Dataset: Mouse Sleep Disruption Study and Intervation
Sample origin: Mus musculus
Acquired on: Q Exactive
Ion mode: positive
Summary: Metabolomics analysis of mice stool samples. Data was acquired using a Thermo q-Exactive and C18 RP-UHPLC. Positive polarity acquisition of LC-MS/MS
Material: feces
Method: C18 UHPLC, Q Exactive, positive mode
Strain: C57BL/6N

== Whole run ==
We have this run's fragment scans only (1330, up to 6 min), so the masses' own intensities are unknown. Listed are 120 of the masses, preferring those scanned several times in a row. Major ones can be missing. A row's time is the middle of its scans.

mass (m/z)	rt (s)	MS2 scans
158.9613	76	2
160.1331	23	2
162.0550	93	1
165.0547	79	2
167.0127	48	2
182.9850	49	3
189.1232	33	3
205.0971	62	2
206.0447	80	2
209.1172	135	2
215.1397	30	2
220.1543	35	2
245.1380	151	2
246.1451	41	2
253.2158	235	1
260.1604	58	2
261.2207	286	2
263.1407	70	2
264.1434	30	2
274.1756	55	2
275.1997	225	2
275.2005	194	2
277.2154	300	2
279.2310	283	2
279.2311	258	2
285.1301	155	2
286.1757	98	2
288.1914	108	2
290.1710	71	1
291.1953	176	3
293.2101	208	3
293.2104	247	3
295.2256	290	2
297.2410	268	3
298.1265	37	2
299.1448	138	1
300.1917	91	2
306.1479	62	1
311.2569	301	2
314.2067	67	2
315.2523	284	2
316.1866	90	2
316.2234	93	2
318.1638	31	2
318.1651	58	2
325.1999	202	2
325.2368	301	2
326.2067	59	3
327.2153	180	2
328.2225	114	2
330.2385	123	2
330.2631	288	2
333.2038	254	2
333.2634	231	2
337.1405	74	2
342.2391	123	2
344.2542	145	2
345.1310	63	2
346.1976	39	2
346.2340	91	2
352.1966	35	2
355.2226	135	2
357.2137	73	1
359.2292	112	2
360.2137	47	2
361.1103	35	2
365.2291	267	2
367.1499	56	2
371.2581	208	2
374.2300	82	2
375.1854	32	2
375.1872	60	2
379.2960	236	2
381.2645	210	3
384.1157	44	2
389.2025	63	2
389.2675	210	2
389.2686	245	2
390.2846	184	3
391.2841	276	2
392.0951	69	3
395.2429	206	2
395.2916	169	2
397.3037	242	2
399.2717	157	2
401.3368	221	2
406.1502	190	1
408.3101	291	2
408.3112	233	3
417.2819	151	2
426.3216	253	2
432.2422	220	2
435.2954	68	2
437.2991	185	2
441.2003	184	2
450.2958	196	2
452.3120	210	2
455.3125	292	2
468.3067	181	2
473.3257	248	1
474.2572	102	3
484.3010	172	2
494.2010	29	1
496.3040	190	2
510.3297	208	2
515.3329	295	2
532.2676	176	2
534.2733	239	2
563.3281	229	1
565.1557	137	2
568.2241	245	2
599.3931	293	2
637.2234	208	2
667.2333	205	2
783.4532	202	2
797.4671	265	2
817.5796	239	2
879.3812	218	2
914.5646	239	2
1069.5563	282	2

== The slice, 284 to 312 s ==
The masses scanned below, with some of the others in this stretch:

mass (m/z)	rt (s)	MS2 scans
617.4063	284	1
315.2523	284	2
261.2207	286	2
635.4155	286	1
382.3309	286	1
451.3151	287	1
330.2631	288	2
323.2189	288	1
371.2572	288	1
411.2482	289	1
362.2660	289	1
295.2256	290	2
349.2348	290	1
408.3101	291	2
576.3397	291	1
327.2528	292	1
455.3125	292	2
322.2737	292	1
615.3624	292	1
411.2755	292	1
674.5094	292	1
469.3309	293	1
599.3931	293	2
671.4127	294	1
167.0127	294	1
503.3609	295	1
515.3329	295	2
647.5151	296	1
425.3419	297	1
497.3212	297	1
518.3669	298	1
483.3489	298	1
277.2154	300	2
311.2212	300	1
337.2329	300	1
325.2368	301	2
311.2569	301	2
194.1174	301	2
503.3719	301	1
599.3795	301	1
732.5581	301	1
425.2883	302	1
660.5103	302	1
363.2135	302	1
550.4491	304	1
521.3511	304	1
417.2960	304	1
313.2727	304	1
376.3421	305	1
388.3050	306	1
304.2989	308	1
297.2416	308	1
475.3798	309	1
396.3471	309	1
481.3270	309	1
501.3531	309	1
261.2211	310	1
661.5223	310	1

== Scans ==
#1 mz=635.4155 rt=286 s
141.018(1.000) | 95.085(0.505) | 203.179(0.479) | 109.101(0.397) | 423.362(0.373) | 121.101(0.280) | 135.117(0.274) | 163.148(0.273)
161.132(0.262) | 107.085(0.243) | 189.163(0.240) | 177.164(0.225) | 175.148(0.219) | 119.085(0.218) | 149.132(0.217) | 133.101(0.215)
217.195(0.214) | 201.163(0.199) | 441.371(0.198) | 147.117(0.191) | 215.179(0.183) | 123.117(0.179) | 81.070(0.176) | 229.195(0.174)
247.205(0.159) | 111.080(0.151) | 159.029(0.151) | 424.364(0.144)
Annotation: C36H59O9+; most likely C36H58O9 as [M+H]+. No structure assigned.
Ranked candidates for C36H58O9 [M+H]+:
soyasapogenol B 3-O-beta-glucuronide, CC1(C)CC(O)C2(C)CCC3(C)C(=CCC4C5(C)CCC(OC6OC(C(=O)O)C(O)C(O)C6O)C(C)(CO)C5CCC43C)C2C1 (0.17)
something else (0.83)
Annotated peaks:
81.070: C6H9+
95.085: C7H11+
107.085: C8H11+
109.101: C8H13+
111.080: C7H11O+
119.085: C9H11+
121.101: C9H13+
123.117: C9H15+
133.101: C10H13+
135.117: C10H15+
141.018: C6H5O4+
147.117: C11H15+
149.132: C11H17+
159.029: C6H7O5+
161.132: C12H17+
163.148: C12H19+
175.148: C13H19+
177.164: C13H21+
189.163: C14H21+
201.163: C15H21+
203.179: C15H23+
215.179: C16H23+
217.195: C16H25+
229.195: C17H25+
247.205: C17H27O+
423.362: C30H47O+
441.371: C30H49O2+

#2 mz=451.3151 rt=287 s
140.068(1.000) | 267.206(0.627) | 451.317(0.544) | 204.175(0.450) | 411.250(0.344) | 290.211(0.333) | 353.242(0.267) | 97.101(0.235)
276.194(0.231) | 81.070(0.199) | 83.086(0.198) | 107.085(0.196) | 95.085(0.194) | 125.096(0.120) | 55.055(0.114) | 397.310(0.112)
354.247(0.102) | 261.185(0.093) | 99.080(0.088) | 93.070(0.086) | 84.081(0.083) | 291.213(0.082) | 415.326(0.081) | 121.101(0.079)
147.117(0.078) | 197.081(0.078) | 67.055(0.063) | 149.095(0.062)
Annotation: Composition C25H43N2O5+; not identified further. A better scan would help confirm this.
Annotated peaks:
55.055: C4H7+
67.055: C5H7+
81.070: C6H9+
83.086: C6H11+
84.081: C5H10N+
93.070: C7H9+
95.085: C7H11+
97.101: C7H13+
99.080: C6H11O+
107.085: C8H11+
121.101: C9H13+
125.096: C8H13O+
147.117: C11H15+
149.095: C10H13O+
197.081: C10H13O4+
204.175: C14H22N+
261.185: C17H25O2+
267.206: C15H27N2O2+
276.194: C17H26NO2+
290.211: C18H28NO2+
353.242: C19H33N2O4+ (C6H10O lost)
451.317: C25H43N2O5+ precursor

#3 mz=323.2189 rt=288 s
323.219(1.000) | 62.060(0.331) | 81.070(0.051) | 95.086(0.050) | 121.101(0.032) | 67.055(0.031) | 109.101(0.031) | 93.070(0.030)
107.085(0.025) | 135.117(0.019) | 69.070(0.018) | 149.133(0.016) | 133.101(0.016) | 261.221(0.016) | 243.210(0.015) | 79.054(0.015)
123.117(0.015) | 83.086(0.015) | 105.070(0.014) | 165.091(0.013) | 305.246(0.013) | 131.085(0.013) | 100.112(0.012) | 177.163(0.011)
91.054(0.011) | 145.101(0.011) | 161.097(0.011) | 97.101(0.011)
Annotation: Small ions: 121.101 C9H13+, 109.101 C8H13+, 107.085 C8H11+, 95.086 C7H11+, 93.070 C7H9+, 81.070 C6H9+, 69.070 C5H9+, 67.055 C5H7+, 62.060 C2H8NO+.

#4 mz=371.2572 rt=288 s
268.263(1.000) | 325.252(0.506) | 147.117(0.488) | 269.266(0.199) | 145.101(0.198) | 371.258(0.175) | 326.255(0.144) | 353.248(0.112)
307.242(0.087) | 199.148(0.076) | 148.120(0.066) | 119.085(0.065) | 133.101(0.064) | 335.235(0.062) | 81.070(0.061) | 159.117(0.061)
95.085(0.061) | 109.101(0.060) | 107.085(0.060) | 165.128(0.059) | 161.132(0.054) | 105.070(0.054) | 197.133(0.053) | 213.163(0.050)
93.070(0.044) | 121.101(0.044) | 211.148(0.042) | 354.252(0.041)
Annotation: Composition C24H35O3+; not identified further.

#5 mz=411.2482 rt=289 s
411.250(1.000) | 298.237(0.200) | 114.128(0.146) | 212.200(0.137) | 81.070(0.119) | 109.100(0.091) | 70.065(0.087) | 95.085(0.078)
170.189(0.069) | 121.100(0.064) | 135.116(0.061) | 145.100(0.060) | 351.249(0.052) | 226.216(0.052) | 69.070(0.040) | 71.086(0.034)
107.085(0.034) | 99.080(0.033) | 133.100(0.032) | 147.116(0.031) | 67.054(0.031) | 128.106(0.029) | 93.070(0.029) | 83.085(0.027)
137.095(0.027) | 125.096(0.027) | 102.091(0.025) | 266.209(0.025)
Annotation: Small ions: 147.116 C11H15+, 114.128 C7H16N+, 109.100 C8H13+, 107.085 C8H11+, 95.085 C7H11+, 93.070 C7H9+, 83.085 C6H11+, 81.070 C6H9+, 71.086 C5H11+, 70.065 C4H8N+, 69.070 C5H9+, 67.054 C5H7+. Ranked ion formulas (unconfirmed): C21H35N2O6+ 0.31.

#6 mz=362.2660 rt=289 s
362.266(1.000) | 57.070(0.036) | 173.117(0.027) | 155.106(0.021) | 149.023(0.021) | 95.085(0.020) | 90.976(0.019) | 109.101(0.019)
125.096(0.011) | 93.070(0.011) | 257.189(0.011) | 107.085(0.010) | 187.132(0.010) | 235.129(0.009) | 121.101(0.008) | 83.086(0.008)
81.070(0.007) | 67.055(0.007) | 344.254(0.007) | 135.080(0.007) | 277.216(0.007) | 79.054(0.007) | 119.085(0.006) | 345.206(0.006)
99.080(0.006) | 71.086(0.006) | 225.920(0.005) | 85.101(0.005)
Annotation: C20H37NNaO3+; most likely C20H37NO3 as [M+Na]+. No structure assigned.
Annotated peaks:
57.070: C4H9+
67.055: C5H7+
71.086: C5H11+
79.054: C6H7+
81.070: C6H9+
83.086: C6H11+
85.101: C6H13+
93.070: C7H9+
95.085: C7H11+
99.080: C6H11O+
107.085: C8H11+
109.101: C8H13+
119.085: C9H11+
121.101: C9H13+
125.096: C8H13O+
135.080: C9H11O+
155.106: C9H15O2+
173.117: C9H17O3+
187.132: C10H19O3+
235.129: C12H20NaO3+
257.189: C18H25O+
277.216: C18H29O2+
344.254: C20H35NNaO2+ (H2O lost)
362.266: C20H37NNaO3+ precursor

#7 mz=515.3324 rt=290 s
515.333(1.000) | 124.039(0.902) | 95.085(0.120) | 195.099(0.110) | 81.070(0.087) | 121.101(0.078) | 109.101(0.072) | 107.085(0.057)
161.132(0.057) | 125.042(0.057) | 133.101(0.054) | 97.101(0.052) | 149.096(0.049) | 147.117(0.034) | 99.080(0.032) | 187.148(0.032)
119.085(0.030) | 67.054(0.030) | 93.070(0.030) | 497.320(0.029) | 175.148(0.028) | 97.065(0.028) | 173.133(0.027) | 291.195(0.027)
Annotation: Tentative composition C31H47O6+. A better scan would help confirm this.

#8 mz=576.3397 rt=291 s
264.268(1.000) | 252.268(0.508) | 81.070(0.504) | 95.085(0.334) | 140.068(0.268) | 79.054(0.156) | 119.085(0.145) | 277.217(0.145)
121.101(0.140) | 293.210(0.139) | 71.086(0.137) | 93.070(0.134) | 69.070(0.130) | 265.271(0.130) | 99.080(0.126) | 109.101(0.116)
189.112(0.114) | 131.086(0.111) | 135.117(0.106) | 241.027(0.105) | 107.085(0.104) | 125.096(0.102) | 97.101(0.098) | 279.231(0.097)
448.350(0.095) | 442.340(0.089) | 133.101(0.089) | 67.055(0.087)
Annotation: Small ions: 135.117 C10H15+, 133.101 C10H13+, 131.086 C10H11+, 121.101 C9H13+, 119.085 C9H11+, 109.101 C8H13+, 107.085 C8H11+, 97.101 C7H13+, 95.085 C7H11+, 93.070 C7H9+, 81.070 C6H9+, 79.054 C6H7+, 71.086 C5H11+, 69.070 C5H9+, 67.055 C5H7+. Ranked ion formulas (unconfirmed): C28H50NO11+ 0.10.

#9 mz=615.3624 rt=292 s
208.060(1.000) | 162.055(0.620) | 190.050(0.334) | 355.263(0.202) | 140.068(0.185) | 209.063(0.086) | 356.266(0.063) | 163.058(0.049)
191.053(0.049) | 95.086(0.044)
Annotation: Tentative composition C34H51N2O8+.
Annotated peaks:
95.086: C7H11+
162.055: C9H8NO2+
190.050: C10H8NO3+
208.060: C10H10NO4+
355.263: C24H35O2+

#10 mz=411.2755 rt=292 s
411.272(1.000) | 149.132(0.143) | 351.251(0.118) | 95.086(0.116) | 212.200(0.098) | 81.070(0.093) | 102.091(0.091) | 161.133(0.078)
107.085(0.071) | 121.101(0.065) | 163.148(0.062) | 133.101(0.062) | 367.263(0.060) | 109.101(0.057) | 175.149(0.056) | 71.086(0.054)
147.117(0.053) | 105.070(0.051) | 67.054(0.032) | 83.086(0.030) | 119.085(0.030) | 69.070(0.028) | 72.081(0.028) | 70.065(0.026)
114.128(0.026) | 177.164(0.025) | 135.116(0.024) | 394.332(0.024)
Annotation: Small ions: 163.148 C12H19+, 161.133 C12H17+, 149.132 C11H17+, 147.117 C11H15+, 135.116 C10H15+, 133.101 C10H13+, 121.101 C9H13+, 119.085 C9H11+, 114.128 C7H16N+, 109.101 C8H13+, 107.085 C8H11+, 105.070 C8H9+, 95.086 C7H11+, 83.086 C6H11+, 81.070 C6H9+, 72.081 C4H10N+, 71.086 C5H11+, 70.065 C4H8N+, 69.070 C5H9+, 67.054 C5H7+.

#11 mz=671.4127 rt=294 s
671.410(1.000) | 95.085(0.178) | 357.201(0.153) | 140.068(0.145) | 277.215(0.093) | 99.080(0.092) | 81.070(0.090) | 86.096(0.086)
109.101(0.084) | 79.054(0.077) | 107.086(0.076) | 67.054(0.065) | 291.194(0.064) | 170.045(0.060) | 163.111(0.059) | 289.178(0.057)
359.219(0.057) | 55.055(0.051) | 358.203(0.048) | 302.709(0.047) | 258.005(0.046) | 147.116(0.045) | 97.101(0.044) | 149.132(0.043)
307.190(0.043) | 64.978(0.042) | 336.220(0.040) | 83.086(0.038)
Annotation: Small ions: 149.132 C11H17+, 109.101 C8H13+, 107.086 C8H11+, 97.101 C7H13+, 95.085 C7H11+, 86.096 C5H12N+, 83.086 C6H11+, 81.070 C6H9+, 79.054 C6H7+, 67.054 C5H7+, 55.055 C4H7+.

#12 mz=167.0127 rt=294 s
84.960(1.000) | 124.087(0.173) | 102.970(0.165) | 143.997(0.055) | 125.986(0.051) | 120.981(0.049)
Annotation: Likely calcium adduct ion: CaC5H7N2O2+.

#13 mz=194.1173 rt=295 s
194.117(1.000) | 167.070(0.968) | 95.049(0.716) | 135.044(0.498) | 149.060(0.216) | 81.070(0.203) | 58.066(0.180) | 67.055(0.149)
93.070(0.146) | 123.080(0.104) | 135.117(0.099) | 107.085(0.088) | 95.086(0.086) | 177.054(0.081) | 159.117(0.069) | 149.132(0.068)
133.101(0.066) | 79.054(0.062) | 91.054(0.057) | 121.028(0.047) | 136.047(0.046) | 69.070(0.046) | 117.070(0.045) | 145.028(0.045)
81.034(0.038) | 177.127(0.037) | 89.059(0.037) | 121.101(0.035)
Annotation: Composition C11H16NO2+; not identified further.
Annotated peaks:
58.066: C3H8N+
67.055: C5H7+
69.070: C5H9+
79.054: C6H7+
81.070: C6H9+
91.054: C7H7+
93.070: C7H9+
95.049: C6H7O+ (C5H9NO lost)
95.086: C7H11+ (C4H5NO2 lost)
107.085: C8H11+ (C3H5NO2 lost)
117.070: C9H9+ (C2H7NO2 lost)
121.028: C7H5O2+ (C4H11N lost)
123.080: C8H11O+ (C3H5NO lost)
133.101: C10H13+ (CH3NO2 lost)
135.044: C8H7O2+ (C3H9N lost)
135.117: C10H15+ (CHNO2 lost)
149.060: C9H9O2+ (C2H7N lost)
194.117: C11H16NO2+ precursor

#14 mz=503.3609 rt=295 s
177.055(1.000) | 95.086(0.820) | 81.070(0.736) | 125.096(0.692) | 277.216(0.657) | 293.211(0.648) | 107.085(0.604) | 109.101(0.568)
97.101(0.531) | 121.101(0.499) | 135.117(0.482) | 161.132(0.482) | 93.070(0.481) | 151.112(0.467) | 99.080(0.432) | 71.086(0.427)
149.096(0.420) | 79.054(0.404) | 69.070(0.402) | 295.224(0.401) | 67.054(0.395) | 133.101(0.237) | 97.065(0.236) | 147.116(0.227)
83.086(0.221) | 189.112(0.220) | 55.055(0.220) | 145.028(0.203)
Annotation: Small ions: 161.132 C12H17+, 147.116 C11H15+, 135.117 C10H15+, 133.101 C10H13+, 121.101 C9H13+, 109.101 C8H13+, 107.085 C8H11+, 97.101 C7H13+, 95.086 C7H11+, 93.070 C7H9+, 83.086 C6H11+, 81.070 C6H9+, 79.054 C6H7+, 71.086 C5H11+, 69.070 C5H9+, 67.054 C5H7+, 55.055 C4H7+.

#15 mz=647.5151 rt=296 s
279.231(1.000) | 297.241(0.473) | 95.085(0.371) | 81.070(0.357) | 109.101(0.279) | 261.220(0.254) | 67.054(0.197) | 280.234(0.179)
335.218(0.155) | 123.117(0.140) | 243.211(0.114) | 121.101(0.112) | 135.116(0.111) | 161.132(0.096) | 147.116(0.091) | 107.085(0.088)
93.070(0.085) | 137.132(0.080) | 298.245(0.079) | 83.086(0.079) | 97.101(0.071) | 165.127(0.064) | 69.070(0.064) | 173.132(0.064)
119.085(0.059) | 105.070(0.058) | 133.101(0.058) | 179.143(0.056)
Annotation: Small ions: 173.132 C13H17+, 161.132 C12H17+, 147.116 C11H15+, 137.132 C10H17+, 135.116 C10H15+, 133.101 C10H13+, 123.117 C9H15+, 121.101 C9H13+, 119.085 C9H11+, 109.101 C8H13+, 107.085 C8H11+, 105.070 C8H9+, 97.101 C7H13+, 95.085 C7H11+, 93.070 C7H9+, 83.086 C6H11+, 81.070 C6H9+, 69.070 C5H9+, 67.054 C5H7+.

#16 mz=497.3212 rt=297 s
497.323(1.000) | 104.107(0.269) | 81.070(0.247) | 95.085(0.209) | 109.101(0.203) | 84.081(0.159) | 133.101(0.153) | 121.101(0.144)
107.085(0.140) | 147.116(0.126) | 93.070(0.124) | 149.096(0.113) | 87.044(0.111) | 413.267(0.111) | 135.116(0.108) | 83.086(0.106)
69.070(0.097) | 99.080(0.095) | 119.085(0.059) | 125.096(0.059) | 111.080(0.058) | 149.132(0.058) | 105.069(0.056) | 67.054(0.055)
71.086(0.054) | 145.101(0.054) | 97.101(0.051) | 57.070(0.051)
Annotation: Small ions: 149.132 C11H17+, 147.116 C11H15+, 145.101 C11H13+, 135.116 C10H15+, 133.101 C10H13+, 121.101 C9H13+, 119.085 C9H11+, 109.101 C8H13+, 107.085 C8H11+, 105.069 C8H9+, 104.107 C5H14NO+, 97.101 C7H13+, 95.085 C7H11+, 93.070 C7H9+, 87.044 C4H7O2+, 84.081 C5H10N+, 83.086 C6H11+, 81.070 C6H9+, 71.086 C5H11+, 69.070 C5H9+, 67.054 C5H7+, 57.070 C4H9+. Ranked ion formulas (unconfirmed): C26H45N2O7+ 0.21.

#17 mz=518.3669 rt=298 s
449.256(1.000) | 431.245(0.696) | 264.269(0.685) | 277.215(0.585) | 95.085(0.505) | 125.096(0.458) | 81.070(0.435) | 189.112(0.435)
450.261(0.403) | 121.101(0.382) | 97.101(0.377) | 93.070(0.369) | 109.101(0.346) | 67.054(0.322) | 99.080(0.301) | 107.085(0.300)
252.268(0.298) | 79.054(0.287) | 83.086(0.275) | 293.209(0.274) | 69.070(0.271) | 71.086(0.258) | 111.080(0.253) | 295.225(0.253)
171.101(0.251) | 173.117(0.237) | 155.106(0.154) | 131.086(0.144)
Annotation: Small ions: 131.086 C10H11+, 121.101 C9H13+, 109.101 C8H13+, 107.085 C8H11+, 97.101 C7H13+, 95.085 C7H11+, 93.070 C7H9+, 83.086 C6H11+, 81.070 C6H9+, 79.054 C6H7+, 71.086 C5H11+, 69.070 C5H9+, 67.054 C5H7+.

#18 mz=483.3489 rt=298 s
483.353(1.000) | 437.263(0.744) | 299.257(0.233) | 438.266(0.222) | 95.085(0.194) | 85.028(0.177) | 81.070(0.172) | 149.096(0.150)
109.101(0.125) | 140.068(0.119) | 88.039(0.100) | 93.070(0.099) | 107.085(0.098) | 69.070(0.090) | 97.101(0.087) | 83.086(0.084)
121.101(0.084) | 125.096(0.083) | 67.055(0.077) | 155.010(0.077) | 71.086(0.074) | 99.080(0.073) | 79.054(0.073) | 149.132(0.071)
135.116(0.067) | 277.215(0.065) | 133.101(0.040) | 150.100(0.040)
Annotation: Small ions: 149.132 C11H17+, 135.116 C10H15+, 133.101 C10H13+, 121.101 C9H13+, 109.101 C8H13+, 107.085 C8H11+, 97.101 C7H13+, 95.085 C7H11+, 93.070 C7H9+, 88.039 C3H6NO2+, 85.028 C4H5O2+, 83.086 C6H11+, 81.070 C6H9+, 79.054 C6H7+, 71.086 C5H11+, 69.070 C5H9+, 67.055 C5H7+.

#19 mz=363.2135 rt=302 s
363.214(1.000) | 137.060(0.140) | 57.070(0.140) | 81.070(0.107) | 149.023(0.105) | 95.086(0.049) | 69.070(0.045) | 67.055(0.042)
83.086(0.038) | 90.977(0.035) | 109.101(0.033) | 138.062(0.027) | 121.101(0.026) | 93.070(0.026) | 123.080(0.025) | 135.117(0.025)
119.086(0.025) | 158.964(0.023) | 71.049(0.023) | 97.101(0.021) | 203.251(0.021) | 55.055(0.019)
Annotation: Tentative composition C19H32NaO5+. Another ion of the same compound would help confirm this.
Annotated peaks:
55.055: C4H7+
57.070: C4H9+
67.055: C5H7+
69.070: C5H9+
71.049: C4H7O+
81.070: C6H9+
83.086: C6H11+
93.070: C7H9+
95.086: C7H11+
97.101: C7H13+
109.101: C8H13+
119.086: C9H11+
121.101: C9H13+
123.080: C8H11O+
135.117: C10H15+
137.060: C8H9O2+
149.023: C8H5O3+
363.214: C19H32NaO5+ precursor

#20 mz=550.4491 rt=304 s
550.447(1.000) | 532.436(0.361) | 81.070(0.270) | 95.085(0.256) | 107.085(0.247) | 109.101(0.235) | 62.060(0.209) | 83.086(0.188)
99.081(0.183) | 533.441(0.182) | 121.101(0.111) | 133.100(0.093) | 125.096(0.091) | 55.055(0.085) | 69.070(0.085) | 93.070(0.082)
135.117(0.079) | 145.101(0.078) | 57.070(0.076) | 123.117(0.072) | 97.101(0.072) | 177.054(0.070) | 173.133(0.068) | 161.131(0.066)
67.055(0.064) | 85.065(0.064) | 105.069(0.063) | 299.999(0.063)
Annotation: Tentative composition C33H60NO5+.
Annotated peaks:
55.055: C4H7+
57.070: C4H9+
62.060: C2H8NO+
67.055: C5H7+
69.070: C5H9+
81.070: C6H9+
83.086: C6H11+
85.065: C5H9O+
93.070: C7H9+
95.085: C7H11+
97.101: C7H13+
99.081: C6H11O+
105.069: C8H9+
107.085: C8H11+
109.101: C8H13+
121.101: C9H13+
123.117: C9H15+
125.096: C8H13O+
133.100: C10H13+
135.117: C10H15+
145.101: C11H13+
161.131: C12H17+
173.133: C13H17+
177.054: C10H9O3+
532.436: C33H58NO4+ (H2O lost)
533.441: C33H59NO4+•
550.447: C33H60NO5+ precursor

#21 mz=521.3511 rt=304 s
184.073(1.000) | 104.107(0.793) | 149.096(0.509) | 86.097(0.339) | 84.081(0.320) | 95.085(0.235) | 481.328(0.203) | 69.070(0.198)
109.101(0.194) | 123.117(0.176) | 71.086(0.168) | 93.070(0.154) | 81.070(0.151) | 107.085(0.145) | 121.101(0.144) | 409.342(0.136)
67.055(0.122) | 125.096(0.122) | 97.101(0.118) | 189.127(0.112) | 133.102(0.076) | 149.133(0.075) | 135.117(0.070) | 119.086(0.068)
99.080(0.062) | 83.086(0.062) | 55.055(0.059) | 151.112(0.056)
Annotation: Small ions: 149.133 C11H17+, 135.117 C10H15+, 133.102 C10H13+, 123.117 C9H15+, 121.101 C9H13+, 119.086 C9H11+, 109.101 C8H13+, 107.085 C8H11+, 104.107 C5H14NO+, 97.101 C7H13+, 95.085 C7H11+, 93.070 C7H9+, 86.097 C5H12N+, 84.081 C5H10N+, 83.086 C6H11+, 81.070 C6H9+, 71.086 C5H11+, 69.070 C5H9+, 67.055 C5H7+, 55.055 C4H7+.

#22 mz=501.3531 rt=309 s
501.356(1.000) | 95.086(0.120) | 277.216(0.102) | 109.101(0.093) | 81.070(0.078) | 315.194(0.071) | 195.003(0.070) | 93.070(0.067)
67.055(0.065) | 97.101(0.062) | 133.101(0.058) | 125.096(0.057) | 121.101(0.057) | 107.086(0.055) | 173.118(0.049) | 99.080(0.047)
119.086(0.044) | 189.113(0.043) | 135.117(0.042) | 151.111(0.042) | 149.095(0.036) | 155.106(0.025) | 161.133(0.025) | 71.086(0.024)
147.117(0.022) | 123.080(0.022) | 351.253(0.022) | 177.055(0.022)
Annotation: Tentative composition C31H49O5+. A better scan would help confirm this.
Annotated peaks:
67.055: C5H7+
71.086: C5H11+
81.070: C6H9+
93.070: C7H9+
95.086: C7H11+
97.101: C7H13+
99.080: C6H11O+
107.086: C8H11+
109.101: C8H13+
119.086: C9H11+
121.101: C9H13+
123.080: C8H11O+
125.096: C8H13O+
133.101: C10H13+
135.117: C10H15+
147.117: C11H15+
149.095: C10H13O+
151.111: C10H15O+
155.106: C9H15O2+
161.133: C12H17+
173.118: C9H17O3+
177.055: C10H9O3+
189.113: C9H17O4+
277.216: C18H29O2+
315.194: C20H27O3+
351.253: C21H35O4+
501.356: C31H49O5+ precursor

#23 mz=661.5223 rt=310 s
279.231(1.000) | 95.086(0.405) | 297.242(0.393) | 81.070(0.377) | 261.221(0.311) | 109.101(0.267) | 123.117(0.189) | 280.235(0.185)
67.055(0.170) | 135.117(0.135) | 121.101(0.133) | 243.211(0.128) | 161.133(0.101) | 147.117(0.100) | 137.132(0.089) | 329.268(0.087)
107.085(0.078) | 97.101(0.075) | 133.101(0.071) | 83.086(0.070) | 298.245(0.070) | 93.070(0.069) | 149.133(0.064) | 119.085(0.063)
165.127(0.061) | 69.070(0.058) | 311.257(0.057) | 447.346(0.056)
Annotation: Ranked ion formulas (unconfirmed): C37H73O9+ 0.55. If right, neutral C37H72O9, [M+H]+. Under C37H73O9+: fragment formulas: 329.268 C19H37O4+, 311.257 C19H35O3+, 297.242 C18H33O3+, 279.231 C18H31O2+, 261.221 C18H29O+, 243.211 C18H27+, 165.127 C11H17O+, 161.133 C12H17+, 149.133 C11H17+, 147.117 C11H15+, 137.132 C10H17+, 135.117 C10H15+, 133.101 C10H13+, 123.117 C9H15+, 121.101 C9H13+, 119.085 C9H11+, 109.101 C8H13+, 107.085 C8H11+, 97.101 C7H13+, 95.086 C7H11+, 93.070 C7H9+, 83.086 C6H11+, 81.070 C6H9+, 69.070 C5H9+, 67.055 C5H7+.

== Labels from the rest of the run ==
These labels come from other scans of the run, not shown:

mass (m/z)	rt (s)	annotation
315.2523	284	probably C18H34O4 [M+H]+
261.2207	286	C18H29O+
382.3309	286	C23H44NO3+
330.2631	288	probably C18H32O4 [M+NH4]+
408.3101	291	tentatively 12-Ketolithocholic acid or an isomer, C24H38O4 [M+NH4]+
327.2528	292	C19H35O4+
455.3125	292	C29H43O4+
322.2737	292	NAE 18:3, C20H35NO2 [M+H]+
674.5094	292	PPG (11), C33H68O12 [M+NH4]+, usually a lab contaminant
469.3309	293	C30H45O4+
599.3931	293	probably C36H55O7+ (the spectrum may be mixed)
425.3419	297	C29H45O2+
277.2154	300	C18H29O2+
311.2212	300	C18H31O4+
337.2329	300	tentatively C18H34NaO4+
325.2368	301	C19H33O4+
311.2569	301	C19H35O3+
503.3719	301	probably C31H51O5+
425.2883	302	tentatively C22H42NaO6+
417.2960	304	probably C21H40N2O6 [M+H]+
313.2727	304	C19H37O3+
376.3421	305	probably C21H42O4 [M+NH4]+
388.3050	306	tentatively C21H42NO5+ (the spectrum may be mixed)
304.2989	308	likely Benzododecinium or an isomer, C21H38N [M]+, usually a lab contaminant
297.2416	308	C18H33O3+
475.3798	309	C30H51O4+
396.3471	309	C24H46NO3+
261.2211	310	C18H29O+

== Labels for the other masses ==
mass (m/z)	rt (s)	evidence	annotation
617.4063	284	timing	probably [M+H-H2O]+ of the molecule that gives 635.4155 (C36H58O9)
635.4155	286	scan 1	probably C36H58O9 [M+H]+
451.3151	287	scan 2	probably C25H43N2O5+
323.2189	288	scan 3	unknown
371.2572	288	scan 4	probably C24H35O3+
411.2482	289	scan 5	unknown
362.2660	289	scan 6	probably C20H37NO3 [M+Na]+
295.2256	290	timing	probably [M+H-H2O]+ of the molecule that gives 330.2631 (C18H32O4)
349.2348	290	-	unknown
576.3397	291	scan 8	unknown
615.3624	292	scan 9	tentatively C34H51N2O8+
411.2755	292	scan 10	unknown
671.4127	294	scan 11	unknown
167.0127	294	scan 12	probably a calcium adduct ion
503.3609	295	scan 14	unknown
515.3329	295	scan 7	tentatively C31H47O6+
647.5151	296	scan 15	unknown
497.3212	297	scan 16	unknown
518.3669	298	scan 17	unknown
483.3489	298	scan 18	unknown
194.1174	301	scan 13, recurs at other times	C11H16NO2+ (perhaps background, or a peak's tail)
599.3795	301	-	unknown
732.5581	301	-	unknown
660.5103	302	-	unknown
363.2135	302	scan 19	tentatively C19H32NaO5+
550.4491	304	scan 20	tentatively C33H60NO5+
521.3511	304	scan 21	unknown
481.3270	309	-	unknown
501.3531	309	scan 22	tentatively C31H49O5+
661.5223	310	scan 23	unknown

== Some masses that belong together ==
- At 286 s, 2 masses probably come from one molecule, C36H58O9: 635.4155 [M+H]+ and 617.4063 [M+H-H2O]+.
- At 288 s, 2 masses probably come from one molecule, C18H32O4: 330.2631 [M+NH4]+ and 295.2256 [M+H-H2O]+.